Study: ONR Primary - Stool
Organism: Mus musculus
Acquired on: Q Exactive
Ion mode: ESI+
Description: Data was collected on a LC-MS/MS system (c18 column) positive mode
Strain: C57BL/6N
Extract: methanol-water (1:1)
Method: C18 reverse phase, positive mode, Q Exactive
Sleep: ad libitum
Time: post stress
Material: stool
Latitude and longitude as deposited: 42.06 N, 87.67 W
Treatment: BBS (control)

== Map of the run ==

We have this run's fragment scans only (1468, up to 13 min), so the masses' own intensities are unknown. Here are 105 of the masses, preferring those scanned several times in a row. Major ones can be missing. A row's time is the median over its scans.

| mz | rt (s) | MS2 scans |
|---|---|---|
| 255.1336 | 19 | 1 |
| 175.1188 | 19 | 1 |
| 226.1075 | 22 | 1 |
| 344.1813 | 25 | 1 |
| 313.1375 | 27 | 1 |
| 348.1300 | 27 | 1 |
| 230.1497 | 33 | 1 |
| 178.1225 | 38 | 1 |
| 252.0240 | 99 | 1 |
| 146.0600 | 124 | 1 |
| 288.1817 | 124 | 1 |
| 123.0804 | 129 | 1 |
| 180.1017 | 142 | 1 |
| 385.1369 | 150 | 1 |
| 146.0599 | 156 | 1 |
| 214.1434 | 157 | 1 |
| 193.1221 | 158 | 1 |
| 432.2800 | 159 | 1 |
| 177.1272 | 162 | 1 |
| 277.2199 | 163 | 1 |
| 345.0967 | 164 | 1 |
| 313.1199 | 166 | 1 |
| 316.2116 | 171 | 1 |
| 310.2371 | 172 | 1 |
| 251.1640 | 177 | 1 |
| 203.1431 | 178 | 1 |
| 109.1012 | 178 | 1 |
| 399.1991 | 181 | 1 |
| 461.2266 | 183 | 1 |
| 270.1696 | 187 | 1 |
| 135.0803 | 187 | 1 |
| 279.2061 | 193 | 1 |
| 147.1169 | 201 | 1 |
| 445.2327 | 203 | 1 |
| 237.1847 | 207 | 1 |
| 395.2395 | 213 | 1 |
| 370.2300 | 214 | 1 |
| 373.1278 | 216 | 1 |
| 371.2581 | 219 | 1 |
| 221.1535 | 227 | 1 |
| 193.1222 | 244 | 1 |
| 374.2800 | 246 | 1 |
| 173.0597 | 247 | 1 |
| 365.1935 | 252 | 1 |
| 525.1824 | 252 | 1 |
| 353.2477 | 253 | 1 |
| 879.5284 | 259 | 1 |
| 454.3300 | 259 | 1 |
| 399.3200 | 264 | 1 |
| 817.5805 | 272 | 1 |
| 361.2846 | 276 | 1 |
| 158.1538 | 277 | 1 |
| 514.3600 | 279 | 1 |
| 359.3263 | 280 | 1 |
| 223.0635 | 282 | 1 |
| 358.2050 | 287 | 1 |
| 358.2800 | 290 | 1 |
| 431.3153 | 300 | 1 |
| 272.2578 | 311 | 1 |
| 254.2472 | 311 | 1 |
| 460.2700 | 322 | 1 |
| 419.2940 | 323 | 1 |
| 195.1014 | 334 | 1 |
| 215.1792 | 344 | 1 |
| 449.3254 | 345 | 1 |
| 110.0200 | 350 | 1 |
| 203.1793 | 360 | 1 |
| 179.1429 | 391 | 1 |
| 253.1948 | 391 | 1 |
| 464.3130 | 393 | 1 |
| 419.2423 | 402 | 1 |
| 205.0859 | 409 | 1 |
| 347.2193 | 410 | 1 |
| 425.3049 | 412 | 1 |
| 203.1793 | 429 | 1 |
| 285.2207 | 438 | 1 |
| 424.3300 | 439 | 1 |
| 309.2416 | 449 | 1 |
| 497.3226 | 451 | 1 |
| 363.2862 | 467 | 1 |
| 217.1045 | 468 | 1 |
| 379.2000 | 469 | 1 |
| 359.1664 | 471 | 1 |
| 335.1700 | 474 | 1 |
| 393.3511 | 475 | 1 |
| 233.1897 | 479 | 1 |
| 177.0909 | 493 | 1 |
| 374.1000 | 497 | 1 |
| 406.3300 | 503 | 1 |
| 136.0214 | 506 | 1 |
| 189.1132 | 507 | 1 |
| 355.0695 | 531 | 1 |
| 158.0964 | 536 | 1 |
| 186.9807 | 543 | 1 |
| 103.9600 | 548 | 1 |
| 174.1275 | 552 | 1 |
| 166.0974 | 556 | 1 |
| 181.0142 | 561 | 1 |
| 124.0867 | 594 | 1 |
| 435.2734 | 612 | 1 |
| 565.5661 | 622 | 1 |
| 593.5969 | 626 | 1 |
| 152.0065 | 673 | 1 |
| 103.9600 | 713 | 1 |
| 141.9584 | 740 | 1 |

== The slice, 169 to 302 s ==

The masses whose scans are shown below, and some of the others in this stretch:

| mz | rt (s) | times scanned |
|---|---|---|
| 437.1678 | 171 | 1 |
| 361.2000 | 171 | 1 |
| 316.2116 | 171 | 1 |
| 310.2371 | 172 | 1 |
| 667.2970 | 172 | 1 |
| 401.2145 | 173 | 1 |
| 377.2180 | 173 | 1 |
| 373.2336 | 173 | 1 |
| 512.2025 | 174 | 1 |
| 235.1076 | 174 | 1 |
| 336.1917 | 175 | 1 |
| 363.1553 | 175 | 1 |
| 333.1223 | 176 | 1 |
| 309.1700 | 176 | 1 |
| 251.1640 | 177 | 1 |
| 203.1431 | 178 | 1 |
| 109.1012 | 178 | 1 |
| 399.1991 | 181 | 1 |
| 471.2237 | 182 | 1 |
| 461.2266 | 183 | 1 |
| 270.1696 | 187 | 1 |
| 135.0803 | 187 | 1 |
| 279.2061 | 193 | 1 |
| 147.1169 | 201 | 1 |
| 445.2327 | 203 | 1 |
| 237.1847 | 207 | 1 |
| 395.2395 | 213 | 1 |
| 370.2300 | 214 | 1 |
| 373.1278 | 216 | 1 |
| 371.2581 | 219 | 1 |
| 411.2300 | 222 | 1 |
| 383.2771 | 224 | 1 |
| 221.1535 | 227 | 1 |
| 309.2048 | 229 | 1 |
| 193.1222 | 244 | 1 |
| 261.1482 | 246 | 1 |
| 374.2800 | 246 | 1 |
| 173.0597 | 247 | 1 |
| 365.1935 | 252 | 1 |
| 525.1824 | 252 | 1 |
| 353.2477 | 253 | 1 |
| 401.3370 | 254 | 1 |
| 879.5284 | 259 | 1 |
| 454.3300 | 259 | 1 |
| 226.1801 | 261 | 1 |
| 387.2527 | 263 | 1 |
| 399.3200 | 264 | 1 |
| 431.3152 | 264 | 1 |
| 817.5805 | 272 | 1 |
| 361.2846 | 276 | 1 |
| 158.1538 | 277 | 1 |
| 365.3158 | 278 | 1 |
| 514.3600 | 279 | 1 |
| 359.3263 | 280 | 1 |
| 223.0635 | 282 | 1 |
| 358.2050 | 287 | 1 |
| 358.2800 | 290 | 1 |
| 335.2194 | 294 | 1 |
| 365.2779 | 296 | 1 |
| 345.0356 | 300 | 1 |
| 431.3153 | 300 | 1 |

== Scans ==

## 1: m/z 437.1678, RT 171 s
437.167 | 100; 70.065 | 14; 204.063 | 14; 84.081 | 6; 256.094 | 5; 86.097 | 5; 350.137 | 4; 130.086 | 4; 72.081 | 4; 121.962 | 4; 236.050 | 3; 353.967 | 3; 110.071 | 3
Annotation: Tentative composition C22H26N2NaO6+. This scan alone may not settle the call. (p = 0.69)

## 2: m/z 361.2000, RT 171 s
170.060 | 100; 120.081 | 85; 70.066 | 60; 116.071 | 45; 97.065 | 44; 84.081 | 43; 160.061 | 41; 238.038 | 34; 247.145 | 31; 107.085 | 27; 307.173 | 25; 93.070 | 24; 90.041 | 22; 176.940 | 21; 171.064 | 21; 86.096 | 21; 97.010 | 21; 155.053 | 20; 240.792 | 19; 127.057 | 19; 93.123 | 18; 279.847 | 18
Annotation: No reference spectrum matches. Formula: undetermined. Fragments with one fitting formula: 120.081 C8H10N+, 116.071 C5H10NO2+, 97.065 C6H9O+, 84.081 C5H10N+, 70.066 C4H8N+.

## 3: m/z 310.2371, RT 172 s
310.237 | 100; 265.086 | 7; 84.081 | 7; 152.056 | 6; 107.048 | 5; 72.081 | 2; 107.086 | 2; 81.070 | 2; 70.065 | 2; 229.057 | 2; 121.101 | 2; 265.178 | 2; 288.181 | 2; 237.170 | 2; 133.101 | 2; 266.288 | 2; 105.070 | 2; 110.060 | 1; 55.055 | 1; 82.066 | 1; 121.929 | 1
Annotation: Ion formula C18H32NO3+; adduct and structure open. This scan alone may not settle the call. (p = 0.93)

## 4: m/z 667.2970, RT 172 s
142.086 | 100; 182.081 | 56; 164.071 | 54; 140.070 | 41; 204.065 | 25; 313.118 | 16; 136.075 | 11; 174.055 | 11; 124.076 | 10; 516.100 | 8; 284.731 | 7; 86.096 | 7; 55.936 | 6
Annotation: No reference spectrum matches. Formula: undetermined. Fragments with one fitting formula: 142.086 C7H12NO2+, 140.070 C7H10NO2+, 124.076 C7H10NO+, 86.096 C5H12N+.

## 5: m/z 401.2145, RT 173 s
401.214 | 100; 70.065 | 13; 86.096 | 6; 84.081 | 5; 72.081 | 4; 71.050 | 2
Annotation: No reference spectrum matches. Formula: undetermined. Fragments with one fitting formula: 86.096 C5H12N+, 84.081 C5H10N+, 72.081 C4H10N+, 71.050 C4H7O+, 70.065 C4H8N+.

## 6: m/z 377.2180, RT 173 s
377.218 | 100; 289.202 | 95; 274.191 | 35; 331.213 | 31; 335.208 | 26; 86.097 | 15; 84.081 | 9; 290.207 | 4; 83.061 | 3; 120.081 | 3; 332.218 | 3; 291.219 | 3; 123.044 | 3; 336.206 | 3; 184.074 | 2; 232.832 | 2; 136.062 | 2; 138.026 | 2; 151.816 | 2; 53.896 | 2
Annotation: Tentative composition C19H29N4O4+. This ion alone may not settle the call. (p = 0.54)

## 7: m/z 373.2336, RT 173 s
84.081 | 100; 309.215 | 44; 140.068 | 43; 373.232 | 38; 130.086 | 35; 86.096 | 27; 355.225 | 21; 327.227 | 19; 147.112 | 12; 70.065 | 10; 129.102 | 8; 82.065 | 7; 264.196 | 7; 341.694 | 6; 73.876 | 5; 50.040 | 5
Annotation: Peaks explained: 130.086 C6H12NO2+, 86.096 C5H12N+, 84.081 C5H10N+. Ion C18H33N2O6+, likely [M+H]+ of C18H32N2O6; structure open. (p = 0.74)

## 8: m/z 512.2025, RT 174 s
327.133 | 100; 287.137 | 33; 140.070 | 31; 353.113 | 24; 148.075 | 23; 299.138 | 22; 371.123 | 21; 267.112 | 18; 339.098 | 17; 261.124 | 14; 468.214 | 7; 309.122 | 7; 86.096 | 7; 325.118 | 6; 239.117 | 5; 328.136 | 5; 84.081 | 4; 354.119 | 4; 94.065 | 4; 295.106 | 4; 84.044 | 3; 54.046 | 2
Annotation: Fragments: 327.133 C18H19N2O4+, 140.070 C7H10NO2+. Tentative composition C26H30N3O8+. (p = 0.75)

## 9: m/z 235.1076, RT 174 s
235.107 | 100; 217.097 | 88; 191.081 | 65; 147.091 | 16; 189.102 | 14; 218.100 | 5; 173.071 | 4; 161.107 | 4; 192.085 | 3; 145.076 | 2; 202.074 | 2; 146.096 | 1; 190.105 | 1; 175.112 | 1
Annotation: Fragment formulas: 217.097 C12H13N2O2+, 191.081 C10H11N2O2+, 189.102 C11H13N2O+, 173.071 C10H9N2O+, 161.107 C10H13N2+, 147.091 C9H11N2+. Tentatively 4-(2-hydroxyethyl)-6,7-dimethyl-1H-quinoxaline-2,3-dione, Cc1cc2[nH]c(=O)c(=O)n(CCO)c2cc1C (C12H14N2O3, [M+H]+). (p = 0.56).
Chance of each structure for C12H14N2O3 [M+H]+:
  4-(2-hydroxyethyl)-6,7-dimethyl-1H-quinoxaline-2,3-dione, Cc1cc2[nH]c(=O)c(=O)n(CCO)c2cc1C: 56%
  other: 44%

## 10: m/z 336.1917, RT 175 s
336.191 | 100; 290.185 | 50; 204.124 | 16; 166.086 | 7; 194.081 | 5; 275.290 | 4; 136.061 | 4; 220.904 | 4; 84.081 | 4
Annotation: Tentative composition C17H26N3O4+. This scan alone may not settle the call.

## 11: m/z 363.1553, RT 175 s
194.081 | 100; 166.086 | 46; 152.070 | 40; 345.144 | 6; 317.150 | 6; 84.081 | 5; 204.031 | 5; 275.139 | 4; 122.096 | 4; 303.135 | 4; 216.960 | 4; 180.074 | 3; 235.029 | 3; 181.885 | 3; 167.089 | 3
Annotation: Fragment formulas: 345.144 C18H21N2O5+, 317.150 C17H21N2O4+, 194.081 C10H12NO3+, 166.086 C9H12NO2+, 152.070 C8H10NO2+, 84.081 C5H10N+. Tentative composition C18H23N2O6+. (p = 0.50)

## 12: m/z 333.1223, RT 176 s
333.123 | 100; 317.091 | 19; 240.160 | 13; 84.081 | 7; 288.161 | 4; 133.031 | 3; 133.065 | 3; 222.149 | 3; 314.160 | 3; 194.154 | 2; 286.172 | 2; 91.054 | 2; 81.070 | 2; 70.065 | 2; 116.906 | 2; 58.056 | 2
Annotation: Tentative composition C20H17N2O3+. This scan alone may not settle the call.

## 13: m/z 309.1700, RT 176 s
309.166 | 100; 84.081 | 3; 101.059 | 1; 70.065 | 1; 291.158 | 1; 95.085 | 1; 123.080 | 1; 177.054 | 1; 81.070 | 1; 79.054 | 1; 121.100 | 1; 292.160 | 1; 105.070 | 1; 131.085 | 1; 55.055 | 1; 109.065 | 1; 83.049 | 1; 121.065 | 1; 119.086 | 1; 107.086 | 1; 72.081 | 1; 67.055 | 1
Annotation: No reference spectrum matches. Formula: undetermined. Fragments with one fitting formula: 123.080 C8H11O+, 101.059 C5H9O2+, 95.085 C7H11+, 84.081 C5H10N+, 70.065 C4H8N+.

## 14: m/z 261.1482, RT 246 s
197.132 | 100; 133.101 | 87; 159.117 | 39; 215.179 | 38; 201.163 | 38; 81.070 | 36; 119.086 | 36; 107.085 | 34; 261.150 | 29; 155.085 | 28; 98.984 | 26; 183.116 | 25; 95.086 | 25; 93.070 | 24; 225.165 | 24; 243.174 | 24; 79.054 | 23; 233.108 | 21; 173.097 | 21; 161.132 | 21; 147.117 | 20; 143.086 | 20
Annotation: Assigned product ions: 197.132 C15H17+, 159.117 C12H15+, 133.101 C10H13+, 81.070 C6H9+. Ion formula C16H21O3+; adduct and structure open. (p = 0.99)

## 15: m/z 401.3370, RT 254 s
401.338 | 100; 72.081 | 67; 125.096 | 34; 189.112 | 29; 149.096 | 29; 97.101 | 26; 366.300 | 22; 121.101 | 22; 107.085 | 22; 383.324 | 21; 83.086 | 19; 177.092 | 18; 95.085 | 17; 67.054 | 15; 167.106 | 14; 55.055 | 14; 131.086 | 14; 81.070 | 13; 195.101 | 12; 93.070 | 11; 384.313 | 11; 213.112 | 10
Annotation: Fragment formulas: 125.096 C8H13O+, 72.081 C4H10N+. Tentative composition C22H45N2O4+. (p = 0.53)

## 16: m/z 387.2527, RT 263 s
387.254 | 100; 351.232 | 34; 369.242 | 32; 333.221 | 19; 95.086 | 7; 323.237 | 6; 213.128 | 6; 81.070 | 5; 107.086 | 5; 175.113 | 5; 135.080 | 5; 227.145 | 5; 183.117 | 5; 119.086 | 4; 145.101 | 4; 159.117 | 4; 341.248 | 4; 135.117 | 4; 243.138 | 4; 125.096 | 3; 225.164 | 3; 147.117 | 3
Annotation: Fragments: 369.242 C24H33O3+, 351.232 C24H31O2+, 333.221 C24H29O+. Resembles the [M+H-H2O]+ spectrum of 12-Ketolithocholic acid (CC(CCC(=O)O)C1CCC2C3CCC4CC(O)CCC4(C)C3CC(=O)C12C, m/z 373.2737); the precursor differs by +O -H2. (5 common, 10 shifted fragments) That gives C24H35O4+. Treat the relationship as a lead only.

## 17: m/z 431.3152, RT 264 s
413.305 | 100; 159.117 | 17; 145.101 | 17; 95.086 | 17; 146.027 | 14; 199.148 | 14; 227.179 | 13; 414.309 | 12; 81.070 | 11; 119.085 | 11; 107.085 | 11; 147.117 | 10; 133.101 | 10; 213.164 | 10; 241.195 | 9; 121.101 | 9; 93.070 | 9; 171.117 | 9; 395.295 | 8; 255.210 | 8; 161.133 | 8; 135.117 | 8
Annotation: Fragment formulas: 413.305 C27H41O3+, 159.117 C12H15+, 145.101 C11H13+, 95.086 C7H11+. C27H46O6, [M+H-2H2O]+, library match (level 2). SMILES CC(CCCC(CO)C(=O)O)C1CCC2C3C(O)CC4CC(O)CCC4(C)C3CC(O)C12C

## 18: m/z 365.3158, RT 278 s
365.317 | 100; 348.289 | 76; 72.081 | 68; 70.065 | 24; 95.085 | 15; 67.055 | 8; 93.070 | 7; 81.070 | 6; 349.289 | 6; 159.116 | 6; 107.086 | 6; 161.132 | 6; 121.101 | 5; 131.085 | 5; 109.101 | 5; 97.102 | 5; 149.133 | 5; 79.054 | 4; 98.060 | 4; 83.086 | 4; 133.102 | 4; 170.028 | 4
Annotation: Assigned product ions: 348.289 C22H38NO2+, 72.081 C4H10N+, 70.065 C4H8N+. Ion formula C22H41N2O2+; adduct and structure open. (p = 0.99)

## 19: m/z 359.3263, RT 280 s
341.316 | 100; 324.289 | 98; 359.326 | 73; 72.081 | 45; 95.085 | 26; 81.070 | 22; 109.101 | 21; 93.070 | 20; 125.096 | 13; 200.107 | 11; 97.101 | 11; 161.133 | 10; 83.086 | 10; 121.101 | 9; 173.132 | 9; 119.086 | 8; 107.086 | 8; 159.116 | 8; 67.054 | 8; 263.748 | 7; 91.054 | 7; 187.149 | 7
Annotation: Assigned product ions: 341.316 C20H41N2O2+, 324.289 C20H38NO2+, 109.101 C8H13+, 95.085 C7H11+, 81.070 C6H9+, 72.081 C4H10N+. Ion C20H43N2O3+, likely [M+H]+ of C20H42N2O3; structure open. (p = 0.95).
Chance of each structure for C20H42N2O3 [M+H]+:
  NCCCCNC(=O)CCCCCCCCC(O)CCCCCCO (in silico): 9%
  NCCCCNC(=O)CCCCCCCC(O)CCCCCCCO (in silico): 7%
  other: 84%

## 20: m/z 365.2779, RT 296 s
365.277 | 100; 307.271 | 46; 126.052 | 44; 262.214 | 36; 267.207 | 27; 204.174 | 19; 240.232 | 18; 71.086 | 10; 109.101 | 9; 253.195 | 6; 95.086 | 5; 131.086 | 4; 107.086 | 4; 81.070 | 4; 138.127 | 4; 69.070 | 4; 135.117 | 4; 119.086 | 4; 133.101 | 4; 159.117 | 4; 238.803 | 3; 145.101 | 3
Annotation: Ion formula C19H38N2NaO3+; adduct and structure open. This ion alone may not settle the call. (p = 0.98)

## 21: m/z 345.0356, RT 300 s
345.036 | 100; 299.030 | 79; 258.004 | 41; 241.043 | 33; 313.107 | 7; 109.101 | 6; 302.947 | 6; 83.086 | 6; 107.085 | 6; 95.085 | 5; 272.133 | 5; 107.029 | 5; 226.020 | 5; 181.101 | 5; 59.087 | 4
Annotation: Peaks explained: 299.030 C15H11N2OS2+, 258.004 C13H8NOS2+, 241.043 C13H9N2OS+, 181.101 C14H13+. Ion C16H13N2O3S2+, likely [M+H]+ of C16H12N2O3S2; structure open. (p = 0.95).
Chance of each structure for C16H12N2O3S2 [M+H]+:
  O=C(O)C1CSC(C2=NC3=CC(C=c4cc(O)ccc4=C3)S2)=N1: 12%
  COc1ccc2c(ccc3nc(C4=NC(C(=O)O)CS4)sc32)c1 (in silico): 10%
  O=C(O)C1CSC(c2cc(O)c3c(c2)Sc2ccccc2N3)=N1 (in silico): 3%
  other: 75%

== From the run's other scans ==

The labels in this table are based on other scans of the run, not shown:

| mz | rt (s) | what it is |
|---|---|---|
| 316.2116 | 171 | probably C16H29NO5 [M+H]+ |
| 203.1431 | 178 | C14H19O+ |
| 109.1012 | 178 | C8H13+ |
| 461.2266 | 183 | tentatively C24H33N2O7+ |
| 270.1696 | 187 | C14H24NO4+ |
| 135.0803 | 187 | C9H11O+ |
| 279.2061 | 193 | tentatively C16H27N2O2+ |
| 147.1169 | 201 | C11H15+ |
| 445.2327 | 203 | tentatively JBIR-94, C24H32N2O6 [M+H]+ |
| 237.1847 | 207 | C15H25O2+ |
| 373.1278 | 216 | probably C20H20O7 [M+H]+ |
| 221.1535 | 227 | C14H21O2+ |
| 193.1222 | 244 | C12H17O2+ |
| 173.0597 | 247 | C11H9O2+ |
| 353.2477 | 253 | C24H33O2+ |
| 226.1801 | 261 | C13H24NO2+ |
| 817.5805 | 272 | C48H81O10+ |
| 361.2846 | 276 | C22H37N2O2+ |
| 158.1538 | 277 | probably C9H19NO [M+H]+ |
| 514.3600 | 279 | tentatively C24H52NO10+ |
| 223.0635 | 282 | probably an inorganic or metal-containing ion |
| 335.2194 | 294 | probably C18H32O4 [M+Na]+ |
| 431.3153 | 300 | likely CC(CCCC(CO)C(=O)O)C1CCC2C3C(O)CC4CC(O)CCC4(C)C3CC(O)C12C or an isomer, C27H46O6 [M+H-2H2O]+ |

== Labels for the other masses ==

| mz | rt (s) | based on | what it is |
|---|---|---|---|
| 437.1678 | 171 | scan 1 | tentatively C22H26N2NaO6+ |
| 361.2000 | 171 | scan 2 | unknown |
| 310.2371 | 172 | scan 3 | probably C18H32NO3+ |
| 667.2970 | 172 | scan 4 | unknown |
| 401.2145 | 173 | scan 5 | unknown |
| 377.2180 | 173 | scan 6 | tentatively C19H29N4O4+ |
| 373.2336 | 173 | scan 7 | probably C18H32N2O6 [M+H]+ |
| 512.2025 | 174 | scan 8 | tentatively C26H30N3O8+ |
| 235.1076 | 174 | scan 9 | tentatively 4-(2-hydroxyethyl)-6,7-dimethyl-1H-quinoxaline-2,3-dione, C12H14N2O3 [M+H]+ |
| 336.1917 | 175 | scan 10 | tentatively C17H26N3O4+ |
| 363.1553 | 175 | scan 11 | tentatively C18H23N2O6+ |
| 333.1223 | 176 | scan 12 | tentatively C20H17N2O3+ |
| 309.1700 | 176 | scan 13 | unknown |
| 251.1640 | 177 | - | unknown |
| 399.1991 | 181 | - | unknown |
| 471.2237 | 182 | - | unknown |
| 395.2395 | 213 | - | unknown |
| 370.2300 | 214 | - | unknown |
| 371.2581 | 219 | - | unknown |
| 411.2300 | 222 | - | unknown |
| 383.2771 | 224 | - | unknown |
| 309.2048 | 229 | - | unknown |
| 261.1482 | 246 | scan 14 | C16H21O3+ |
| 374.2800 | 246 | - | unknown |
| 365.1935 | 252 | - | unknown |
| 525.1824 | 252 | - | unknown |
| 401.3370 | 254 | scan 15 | tentatively C22H45N2O4+ |
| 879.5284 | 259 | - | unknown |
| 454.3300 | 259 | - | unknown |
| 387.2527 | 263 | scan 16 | C24H35O4+ |
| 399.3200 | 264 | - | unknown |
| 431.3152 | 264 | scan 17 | putatively CC(CCCC(CO)C(=O)O)C1CCC2C3C(O)CC4CC(O)CCC4(C)C3CC(O)C12C, C27H46O6 [M+H-2H2O]+ |
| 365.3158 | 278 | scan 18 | C22H41N2O2+ |
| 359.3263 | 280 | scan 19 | probably C20H42N2O3 [M+H]+ |
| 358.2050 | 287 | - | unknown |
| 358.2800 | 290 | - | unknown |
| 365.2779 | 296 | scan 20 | probably C19H38N2NaO3+ |
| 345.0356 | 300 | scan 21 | probably C16H12N2O3S2 [M+H]+ |